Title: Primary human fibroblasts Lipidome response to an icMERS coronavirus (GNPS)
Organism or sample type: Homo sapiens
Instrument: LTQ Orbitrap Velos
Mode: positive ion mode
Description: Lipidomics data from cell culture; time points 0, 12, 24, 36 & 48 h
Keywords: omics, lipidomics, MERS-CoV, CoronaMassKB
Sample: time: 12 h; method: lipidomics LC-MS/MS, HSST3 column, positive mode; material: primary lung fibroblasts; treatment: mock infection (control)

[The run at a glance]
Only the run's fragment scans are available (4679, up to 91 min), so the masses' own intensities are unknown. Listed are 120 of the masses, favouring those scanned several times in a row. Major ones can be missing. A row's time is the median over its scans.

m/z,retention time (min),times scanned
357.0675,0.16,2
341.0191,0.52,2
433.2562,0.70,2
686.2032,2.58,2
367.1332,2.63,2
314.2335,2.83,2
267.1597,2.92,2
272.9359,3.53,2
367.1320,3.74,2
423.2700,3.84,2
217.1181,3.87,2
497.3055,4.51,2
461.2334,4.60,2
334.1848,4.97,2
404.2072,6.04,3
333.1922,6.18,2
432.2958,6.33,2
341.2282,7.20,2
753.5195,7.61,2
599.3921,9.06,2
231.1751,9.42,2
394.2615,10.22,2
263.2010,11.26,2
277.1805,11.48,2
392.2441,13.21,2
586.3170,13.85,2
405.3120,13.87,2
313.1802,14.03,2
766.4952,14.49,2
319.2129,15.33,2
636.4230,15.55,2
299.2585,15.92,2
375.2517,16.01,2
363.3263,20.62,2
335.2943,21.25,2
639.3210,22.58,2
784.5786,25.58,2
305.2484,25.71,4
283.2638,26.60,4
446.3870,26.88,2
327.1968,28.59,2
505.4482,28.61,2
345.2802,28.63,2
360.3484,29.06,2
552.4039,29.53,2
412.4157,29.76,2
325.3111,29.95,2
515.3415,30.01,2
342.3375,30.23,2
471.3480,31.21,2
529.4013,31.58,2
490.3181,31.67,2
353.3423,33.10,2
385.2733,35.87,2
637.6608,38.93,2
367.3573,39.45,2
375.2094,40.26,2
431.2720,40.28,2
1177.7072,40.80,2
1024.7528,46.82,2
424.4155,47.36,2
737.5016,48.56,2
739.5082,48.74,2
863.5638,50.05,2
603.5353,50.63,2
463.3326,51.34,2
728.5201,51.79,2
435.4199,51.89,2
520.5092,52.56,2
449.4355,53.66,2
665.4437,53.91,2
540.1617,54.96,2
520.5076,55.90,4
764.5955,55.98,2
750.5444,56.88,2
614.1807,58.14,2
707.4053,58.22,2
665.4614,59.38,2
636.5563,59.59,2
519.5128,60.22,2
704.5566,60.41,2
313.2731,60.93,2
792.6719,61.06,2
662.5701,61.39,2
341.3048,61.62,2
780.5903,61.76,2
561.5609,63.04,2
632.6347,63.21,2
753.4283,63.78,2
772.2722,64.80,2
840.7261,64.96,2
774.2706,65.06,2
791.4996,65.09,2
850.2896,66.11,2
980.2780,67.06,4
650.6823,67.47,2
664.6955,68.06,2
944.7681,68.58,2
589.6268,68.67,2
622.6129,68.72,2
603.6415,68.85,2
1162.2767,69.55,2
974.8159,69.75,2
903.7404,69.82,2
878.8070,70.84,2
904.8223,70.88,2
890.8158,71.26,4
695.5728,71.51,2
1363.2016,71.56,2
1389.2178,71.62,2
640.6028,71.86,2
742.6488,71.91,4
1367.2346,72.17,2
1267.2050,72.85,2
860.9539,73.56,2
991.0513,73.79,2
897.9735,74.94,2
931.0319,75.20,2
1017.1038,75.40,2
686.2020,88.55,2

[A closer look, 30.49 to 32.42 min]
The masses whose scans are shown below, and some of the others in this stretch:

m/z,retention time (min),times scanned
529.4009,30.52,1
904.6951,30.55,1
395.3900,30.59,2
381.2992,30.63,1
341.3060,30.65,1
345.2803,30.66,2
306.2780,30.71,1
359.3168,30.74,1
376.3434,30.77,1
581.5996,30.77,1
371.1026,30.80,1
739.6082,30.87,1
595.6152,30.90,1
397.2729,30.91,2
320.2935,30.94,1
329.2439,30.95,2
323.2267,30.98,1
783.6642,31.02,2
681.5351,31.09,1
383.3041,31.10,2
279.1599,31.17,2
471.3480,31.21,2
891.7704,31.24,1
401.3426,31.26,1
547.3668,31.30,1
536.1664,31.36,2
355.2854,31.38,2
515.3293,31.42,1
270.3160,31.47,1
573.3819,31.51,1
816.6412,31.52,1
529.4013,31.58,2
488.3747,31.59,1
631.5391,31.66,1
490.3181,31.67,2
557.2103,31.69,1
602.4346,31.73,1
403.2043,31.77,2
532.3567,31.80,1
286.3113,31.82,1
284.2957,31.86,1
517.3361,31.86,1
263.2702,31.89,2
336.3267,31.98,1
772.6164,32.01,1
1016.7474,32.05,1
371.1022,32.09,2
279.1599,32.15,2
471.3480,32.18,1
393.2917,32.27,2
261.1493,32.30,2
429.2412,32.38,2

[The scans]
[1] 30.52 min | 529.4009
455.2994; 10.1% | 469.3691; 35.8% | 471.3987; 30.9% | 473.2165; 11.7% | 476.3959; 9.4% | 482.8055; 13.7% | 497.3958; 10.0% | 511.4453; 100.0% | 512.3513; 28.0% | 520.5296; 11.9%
The ion is C32H53N2O4+. This ion alone may not settle the call.

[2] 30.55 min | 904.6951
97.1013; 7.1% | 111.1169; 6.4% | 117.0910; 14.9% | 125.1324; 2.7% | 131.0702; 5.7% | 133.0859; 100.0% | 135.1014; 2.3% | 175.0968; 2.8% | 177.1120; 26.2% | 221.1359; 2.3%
Tentatively CCCCCCCCCCCCCCCCCCOCCOCCOCCOCCOCCOCCOCCOCCOCCOCCOCCOCCOCCOCCO or a related isomer (C46H94O15, [M+NH4]+). Confidence 0.52.
Ranked candidates for C46H94O15 [M+NH4]+:
0.46 CCCCCCCCCCCCCCCCCCOCCOCCOCCOCCOCCOCCOCCOCCOCCOCCOCCOCCOCCOCCO
0.54 none of these
Assigned peaks:
177.1120 = C8H17O4+
133.0859 = C6H13O3+
131.0702 = C6H11O3+
117.0910 = C6H13O2+
111.1169 = C8H15+
97.1013 = C7H13+

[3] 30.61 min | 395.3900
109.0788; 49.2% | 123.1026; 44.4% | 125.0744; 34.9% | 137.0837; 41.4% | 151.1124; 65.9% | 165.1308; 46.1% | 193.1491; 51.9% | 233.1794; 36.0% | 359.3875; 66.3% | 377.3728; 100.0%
The ion is C26H51O2+. This scan alone may not settle the call. Some main peaks are unassigned, so the spectrum may be mixed.

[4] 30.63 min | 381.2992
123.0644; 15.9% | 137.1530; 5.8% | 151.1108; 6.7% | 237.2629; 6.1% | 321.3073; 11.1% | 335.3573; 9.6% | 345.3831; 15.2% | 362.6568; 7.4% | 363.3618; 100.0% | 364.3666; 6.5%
Best ion formula, uncertain: C21H42NaO4+. This scan alone may not settle the call.

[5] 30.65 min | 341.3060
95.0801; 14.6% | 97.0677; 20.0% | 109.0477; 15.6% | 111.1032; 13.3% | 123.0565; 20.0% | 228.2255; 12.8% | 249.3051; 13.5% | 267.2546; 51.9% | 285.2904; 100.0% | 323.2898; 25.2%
Best ion formula, uncertain: C21H41O3+. This scan alone may not settle the call. Some main peaks are unassigned, so the spectrum may be mixed.

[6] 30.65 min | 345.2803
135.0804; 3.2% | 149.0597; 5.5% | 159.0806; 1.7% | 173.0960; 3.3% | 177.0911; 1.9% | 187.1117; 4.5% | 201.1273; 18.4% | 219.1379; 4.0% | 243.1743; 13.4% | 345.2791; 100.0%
Best ion formula, uncertain: C23H37O2+. This scan alone may not settle the call. Confidence 0.81.
Assigned peaks:
345.2791 = precursor
243.1743 = C17H23O+ (loss of C6H14O)
219.1379 = C14H19O2+ (loss of C9H18)
201.1273 = C14H17O+ (loss of C9H20O)
187.1117 = C13H15O+ (loss of C10H22O)
177.0911 = C11H13O2+ (loss of C12H24)
173.0960 = C12H13O+ (loss of C11H24O)
159.0806 = C11H11O+ (loss of C12H26O)
149.0597 = C9H9O2+ (loss of C14H28)
135.0804 = C9H11O+

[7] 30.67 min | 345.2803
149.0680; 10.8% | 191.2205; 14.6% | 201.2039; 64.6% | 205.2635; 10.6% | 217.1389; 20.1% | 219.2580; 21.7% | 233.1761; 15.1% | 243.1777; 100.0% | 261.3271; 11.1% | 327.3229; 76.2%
Best ion formula, uncertain: C23H37O2+. This scan alone may not settle the call. Some main peaks are unassigned, so the spectrum may be mixed.

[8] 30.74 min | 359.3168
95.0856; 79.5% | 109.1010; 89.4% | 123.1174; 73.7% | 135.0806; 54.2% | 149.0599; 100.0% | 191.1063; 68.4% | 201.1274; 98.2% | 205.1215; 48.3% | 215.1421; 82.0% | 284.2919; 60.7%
The ion is C21H43O4+. This scan alone may not settle the call.

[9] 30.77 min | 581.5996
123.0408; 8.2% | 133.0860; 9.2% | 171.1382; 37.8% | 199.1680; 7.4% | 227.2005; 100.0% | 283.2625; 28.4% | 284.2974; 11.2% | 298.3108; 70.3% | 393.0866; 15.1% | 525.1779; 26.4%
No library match. Formula candidates: C37H77N2O2+, score 0.27.

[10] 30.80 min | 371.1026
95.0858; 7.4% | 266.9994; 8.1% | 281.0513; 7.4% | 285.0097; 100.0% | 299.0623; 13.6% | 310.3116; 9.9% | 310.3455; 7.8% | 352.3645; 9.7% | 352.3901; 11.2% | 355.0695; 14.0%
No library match. No formula scored well. By mass alone: 95.0858 C7H11+.

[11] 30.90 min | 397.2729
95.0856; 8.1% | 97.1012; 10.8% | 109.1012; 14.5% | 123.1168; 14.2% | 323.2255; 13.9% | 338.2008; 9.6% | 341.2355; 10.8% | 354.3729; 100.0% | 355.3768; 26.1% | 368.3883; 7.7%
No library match. No formula scored well. By mass alone: 123.1168 C9H15+, 109.1012 C8H13+, 97.1012 C7H13+, 95.0856 C7H11+.

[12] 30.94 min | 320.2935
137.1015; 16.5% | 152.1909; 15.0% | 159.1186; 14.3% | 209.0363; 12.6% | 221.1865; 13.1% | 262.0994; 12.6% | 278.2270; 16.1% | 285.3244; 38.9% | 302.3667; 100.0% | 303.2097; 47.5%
Best ion formula, uncertain: C21H38NO+. This scan alone may not settle the call.

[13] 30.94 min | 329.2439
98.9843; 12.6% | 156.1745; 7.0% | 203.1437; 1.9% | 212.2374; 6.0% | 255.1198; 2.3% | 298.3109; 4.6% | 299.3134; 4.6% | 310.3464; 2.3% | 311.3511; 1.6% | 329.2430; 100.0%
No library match. No formula scored well. By mass alone: 156.1745 C10H22N+.

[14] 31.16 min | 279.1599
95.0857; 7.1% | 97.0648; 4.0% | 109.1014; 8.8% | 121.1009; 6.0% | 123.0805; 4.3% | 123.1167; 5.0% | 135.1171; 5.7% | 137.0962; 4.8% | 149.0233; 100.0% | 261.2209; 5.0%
Ion C16H23O4+, likely [M+H]+ of C16H22O4; structure open. Confidence 1.00. Likely class: Benzene and substituted derivatives.
Ranked candidates for C16H22O4 [M+H]+:
0.17 Dibutyl phthalate, CCCCOC(=O)c1ccccc1C(=O)OCCCC
0.10 Diisobutyl phthalate, CC(C)COC(=O)c1ccccc1C(=O)OCC(C)C
0.07 Octyl hydrogen phthalate, CCCCCCCCOC(=O)c1ccccc1C(=O)O
0.06 MEHP, CCCCC(CC)COC(=O)c1ccccc1C(=O)O
0.60 none of these
Assigned peaks:
149.0233 = C8H5O3+ (loss of C8H18O)
137.0962 = C9H13O+ (loss of C7H10O3)
135.1171 = C10H15+ (loss of C6H8O4)
123.1167 = C9H15+ (loss of C7H8O4)
123.0805 = C8H11O+ (loss of C8H12O3)
121.1009 = C9H13+ (loss of C7H10O4)
109.1014 = C8H13+ (loss of C8H10O4)
97.0648 = C6H9O+ (loss of C10H14O3)
95.0857 = C7H11+ (loss of C9H12O4)

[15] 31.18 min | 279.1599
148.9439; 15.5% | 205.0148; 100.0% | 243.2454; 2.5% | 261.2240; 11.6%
The ion is C16H23O4+. This scan alone may not settle the call. Some main peaks are unassigned, so the spectrum may be mixed.

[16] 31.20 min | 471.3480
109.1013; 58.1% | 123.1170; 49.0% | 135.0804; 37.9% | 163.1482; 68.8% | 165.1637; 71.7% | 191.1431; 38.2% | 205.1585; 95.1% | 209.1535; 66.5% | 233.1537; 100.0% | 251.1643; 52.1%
Ion C30H47O4+, likely [M+H]+ of C30H46O4; structure open. Confidence 0.81.
Assigned peaks:
251.1643 = C15H23O3+
233.1537 = C15H21O2+
209.1535 = C13H21O2+
205.1585 = C14H21O+
191.1431 = C13H19O+
165.1637 = C12H21+
163.1482 = C12H19+
135.0804 = C9H11O+
123.1170 = C9H15+
109.1013 = C8H13+

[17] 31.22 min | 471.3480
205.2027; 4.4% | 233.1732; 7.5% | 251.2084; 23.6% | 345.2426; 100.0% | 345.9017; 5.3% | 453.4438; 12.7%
Ion C30H47O4+, likely [M+H]+ of C30H46O4; structure open. This scan alone may not settle the call. Confidence 0.75.
Assigned peaks:
345.2426 = C22H33O3+ (loss of C8H14O)
233.1732 = C12H25O4+

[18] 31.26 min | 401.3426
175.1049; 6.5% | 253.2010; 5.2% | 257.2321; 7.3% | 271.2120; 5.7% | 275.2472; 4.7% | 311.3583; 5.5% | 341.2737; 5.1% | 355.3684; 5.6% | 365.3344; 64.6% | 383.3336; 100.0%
Best ion formula, uncertain: C27H45O2+.

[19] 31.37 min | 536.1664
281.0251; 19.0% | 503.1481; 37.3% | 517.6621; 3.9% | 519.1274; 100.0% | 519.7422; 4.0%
Reads as siloxane background ion. This scan alone may not settle the call. Confidence 0.93.

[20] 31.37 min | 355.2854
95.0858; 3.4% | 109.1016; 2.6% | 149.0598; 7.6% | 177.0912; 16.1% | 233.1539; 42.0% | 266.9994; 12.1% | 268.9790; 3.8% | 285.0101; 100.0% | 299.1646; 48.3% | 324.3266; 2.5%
Best ion formula, uncertain: C21H39O4+. This spectrum alone may not be enough to confirm it.

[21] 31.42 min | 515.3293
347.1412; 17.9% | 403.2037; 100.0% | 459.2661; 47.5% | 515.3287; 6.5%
Ion C31H48O4P+, likely [M+H]+ of C31H47O4P; structure open. Confidence 0.85.
Assigned peaks:
515.3287 = precursor
459.2661 = C27H40O4P+ (loss of C4H8)
403.2037 = C23H32O4P+ (loss of C8H16)
347.1412 = C19H24O4P+ (loss of C12H24)

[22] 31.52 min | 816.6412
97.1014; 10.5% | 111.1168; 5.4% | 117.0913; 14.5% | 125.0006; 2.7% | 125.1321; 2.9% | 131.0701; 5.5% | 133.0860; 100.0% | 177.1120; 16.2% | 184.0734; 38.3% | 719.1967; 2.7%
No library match. No formula scored well. By mass alone: 117.0913 C6H13O2+, 111.1168 C8H15+, 97.1014 C7H13+.

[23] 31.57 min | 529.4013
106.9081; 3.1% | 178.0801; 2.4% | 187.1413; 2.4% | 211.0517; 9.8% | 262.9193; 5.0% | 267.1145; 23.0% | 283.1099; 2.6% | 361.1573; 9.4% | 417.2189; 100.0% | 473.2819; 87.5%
The ion is C32H53N2O4+. This ion alone may not settle the call. Some main peaks are unassigned, so the spectrum may be mixed.

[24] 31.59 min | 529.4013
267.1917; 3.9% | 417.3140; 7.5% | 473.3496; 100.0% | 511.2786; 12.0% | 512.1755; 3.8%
The ion is C32H53N2O4+. This ion alone may not settle the call. Confidence 0.97.

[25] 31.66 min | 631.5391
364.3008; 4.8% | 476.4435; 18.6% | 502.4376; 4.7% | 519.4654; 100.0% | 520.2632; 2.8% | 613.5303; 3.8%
Reads as inorganic or metal-containing ion. This scan alone may not settle the call. Confidence 0.78.

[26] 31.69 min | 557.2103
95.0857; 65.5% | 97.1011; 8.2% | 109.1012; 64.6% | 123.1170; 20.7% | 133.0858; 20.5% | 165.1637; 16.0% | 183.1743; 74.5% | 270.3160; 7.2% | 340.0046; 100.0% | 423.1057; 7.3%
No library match. No formula scored well. By mass alone: 165.1637 C12H21+, 123.1170 C9H15+, 109.1012 C8H13+, 97.1011 C7H13+, 95.0857 C7H11+.

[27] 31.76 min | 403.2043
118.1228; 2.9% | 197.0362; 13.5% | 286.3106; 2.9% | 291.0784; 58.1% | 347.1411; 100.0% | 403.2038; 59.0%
Best ion formula, uncertain: C23H32O4P+. Confidence 0.60.
Ranked candidates for C23H31O4P [M+H]+:
0.16 Cc1cc2c(c(C(C)(C)C)c1)OP(=O)(O)Oc1c(cc(C)cc1C(C)(C)C)C2
0.84 none of these
Assigned peaks:
403.2038 = precursor
347.1411 = C19H24O4P+ (loss of C4H8)
291.0784 = C15H16O4P+ (loss of C8H16)
197.0362 = C9H10O3P+

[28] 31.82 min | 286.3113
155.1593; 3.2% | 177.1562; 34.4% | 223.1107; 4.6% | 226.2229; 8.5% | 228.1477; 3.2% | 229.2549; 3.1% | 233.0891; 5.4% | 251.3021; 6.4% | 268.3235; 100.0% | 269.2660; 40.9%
Best ion formula, uncertain: C18H40NO+. This scan alone may not settle the call.

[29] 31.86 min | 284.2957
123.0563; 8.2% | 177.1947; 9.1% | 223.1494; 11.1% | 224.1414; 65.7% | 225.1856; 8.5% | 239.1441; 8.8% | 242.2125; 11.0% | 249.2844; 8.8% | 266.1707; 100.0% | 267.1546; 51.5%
Best ion formula, uncertain: C18H38NO+. This scan alone may not settle the call.

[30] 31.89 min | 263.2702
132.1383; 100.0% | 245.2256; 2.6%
Best ion formula, uncertain: C14H35N2O2+. This scan alone may not settle the call. Confidence 0.66.
Assigned peaks:
132.1383 = C7H18NO+ (loss of C7H17NO)

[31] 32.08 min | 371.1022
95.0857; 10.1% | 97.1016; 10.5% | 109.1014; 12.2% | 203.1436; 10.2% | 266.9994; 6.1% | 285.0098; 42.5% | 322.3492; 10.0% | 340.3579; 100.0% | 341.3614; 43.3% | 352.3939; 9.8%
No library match. No formula scored well. By mass alone: 109.1014 C8H13+, 97.1016 C7H13+, 95.0857 C7H11+.

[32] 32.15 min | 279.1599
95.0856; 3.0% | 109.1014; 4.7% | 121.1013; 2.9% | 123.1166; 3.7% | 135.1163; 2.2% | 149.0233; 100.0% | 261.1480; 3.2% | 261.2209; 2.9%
Tentatively Dibutyl phthalate, CCCCOC(=O)c1ccccc1C(=O)OCCCC or a related isomer (C16H22O4, [M+H]+). Confidence 0.51. Likely class: Benzene and substituted derivatives.
Assigned peaks:
149.0233 = C8H5O3+ (loss of C8H18O)
109.1014 = C8H13+ (loss of C8H10O4)

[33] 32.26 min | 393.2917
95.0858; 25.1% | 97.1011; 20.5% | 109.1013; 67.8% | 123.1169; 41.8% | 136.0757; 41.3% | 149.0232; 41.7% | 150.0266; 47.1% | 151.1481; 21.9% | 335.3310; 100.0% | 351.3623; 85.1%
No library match. No formula scored well. By mass alone: 151.1481 C11H19+, 123.1169 C9H15+, 109.1013 C8H13+, 97.1011 C7H13+, 95.0858 C7H11+.

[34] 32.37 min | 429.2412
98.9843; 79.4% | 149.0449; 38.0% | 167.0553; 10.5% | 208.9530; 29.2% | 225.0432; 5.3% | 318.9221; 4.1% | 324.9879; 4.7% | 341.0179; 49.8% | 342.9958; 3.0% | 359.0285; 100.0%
Reads as siloxane background ion. Confidence 0.95.

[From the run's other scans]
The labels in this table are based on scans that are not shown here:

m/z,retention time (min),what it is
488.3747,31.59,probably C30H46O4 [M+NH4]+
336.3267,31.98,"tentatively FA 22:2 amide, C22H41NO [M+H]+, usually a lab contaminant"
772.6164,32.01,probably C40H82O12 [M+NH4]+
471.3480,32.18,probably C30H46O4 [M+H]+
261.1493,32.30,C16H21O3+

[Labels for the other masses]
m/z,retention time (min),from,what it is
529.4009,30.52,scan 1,probably C32H53N2O4+
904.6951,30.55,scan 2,"tentatively CCCCCCCCCCCCCCCCCCOCCOCCOCCOCCOCCOCCOCCOCCOCCOCCOCCOCCOCCOCCO or an isomer, C46H94O15 [M+NH4]+, usually a lab contaminant"
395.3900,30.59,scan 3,probably C26H51O2+ (the spectrum may be mixed)
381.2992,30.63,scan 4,tentatively C21H42NaO4+
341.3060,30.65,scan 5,tentatively C21H41O3+ (the spectrum may be mixed)
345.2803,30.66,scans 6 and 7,tentatively C23H37O2+
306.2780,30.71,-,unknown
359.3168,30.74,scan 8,probably C21H43O4+
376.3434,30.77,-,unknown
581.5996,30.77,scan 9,unknown
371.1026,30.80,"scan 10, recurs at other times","unknown (perhaps background, or a peak's tail)"
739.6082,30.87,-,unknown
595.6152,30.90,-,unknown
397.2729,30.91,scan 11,unknown
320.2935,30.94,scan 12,tentatively C21H38NO+
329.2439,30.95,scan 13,unknown
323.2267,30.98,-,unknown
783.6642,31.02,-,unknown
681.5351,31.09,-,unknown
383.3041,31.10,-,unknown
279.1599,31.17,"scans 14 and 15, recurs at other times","probably C16H22O4 [M+H]+ (perhaps background, or a peak's tail)"
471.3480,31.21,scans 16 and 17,probably C30H46O4 [M+H]+
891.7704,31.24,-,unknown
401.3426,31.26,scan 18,tentatively C27H45O2+
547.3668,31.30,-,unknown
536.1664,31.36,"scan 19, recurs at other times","probably a siloxane background ion (perhaps background, or a peak's tail)"
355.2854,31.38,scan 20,tentatively C21H39O4+
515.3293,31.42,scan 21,probably C31H47O4P [M+H]+
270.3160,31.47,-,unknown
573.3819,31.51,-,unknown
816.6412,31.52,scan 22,unknown
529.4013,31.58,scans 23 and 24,probably C32H53N2O4+ (the spectrum may be mixed)
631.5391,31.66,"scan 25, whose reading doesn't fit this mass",unknown
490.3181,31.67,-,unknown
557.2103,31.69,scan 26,unknown
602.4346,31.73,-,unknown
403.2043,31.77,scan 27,tentatively C23H32O4P+
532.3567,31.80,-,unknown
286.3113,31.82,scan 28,tentatively C18H40NO+
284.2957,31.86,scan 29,tentatively C18H38NO+
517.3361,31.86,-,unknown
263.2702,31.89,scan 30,tentatively C14H35N2O2+
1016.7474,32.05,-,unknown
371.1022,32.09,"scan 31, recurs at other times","unknown (perhaps background, or a peak's tail)"
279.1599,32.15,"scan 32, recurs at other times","tentatively Dibutyl phthalate or an isomer, C16H22O4 [M+H]+, usually a lab contaminant (perhaps background, or a peak's tail)"
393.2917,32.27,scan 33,unknown
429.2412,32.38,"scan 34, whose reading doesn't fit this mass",unknown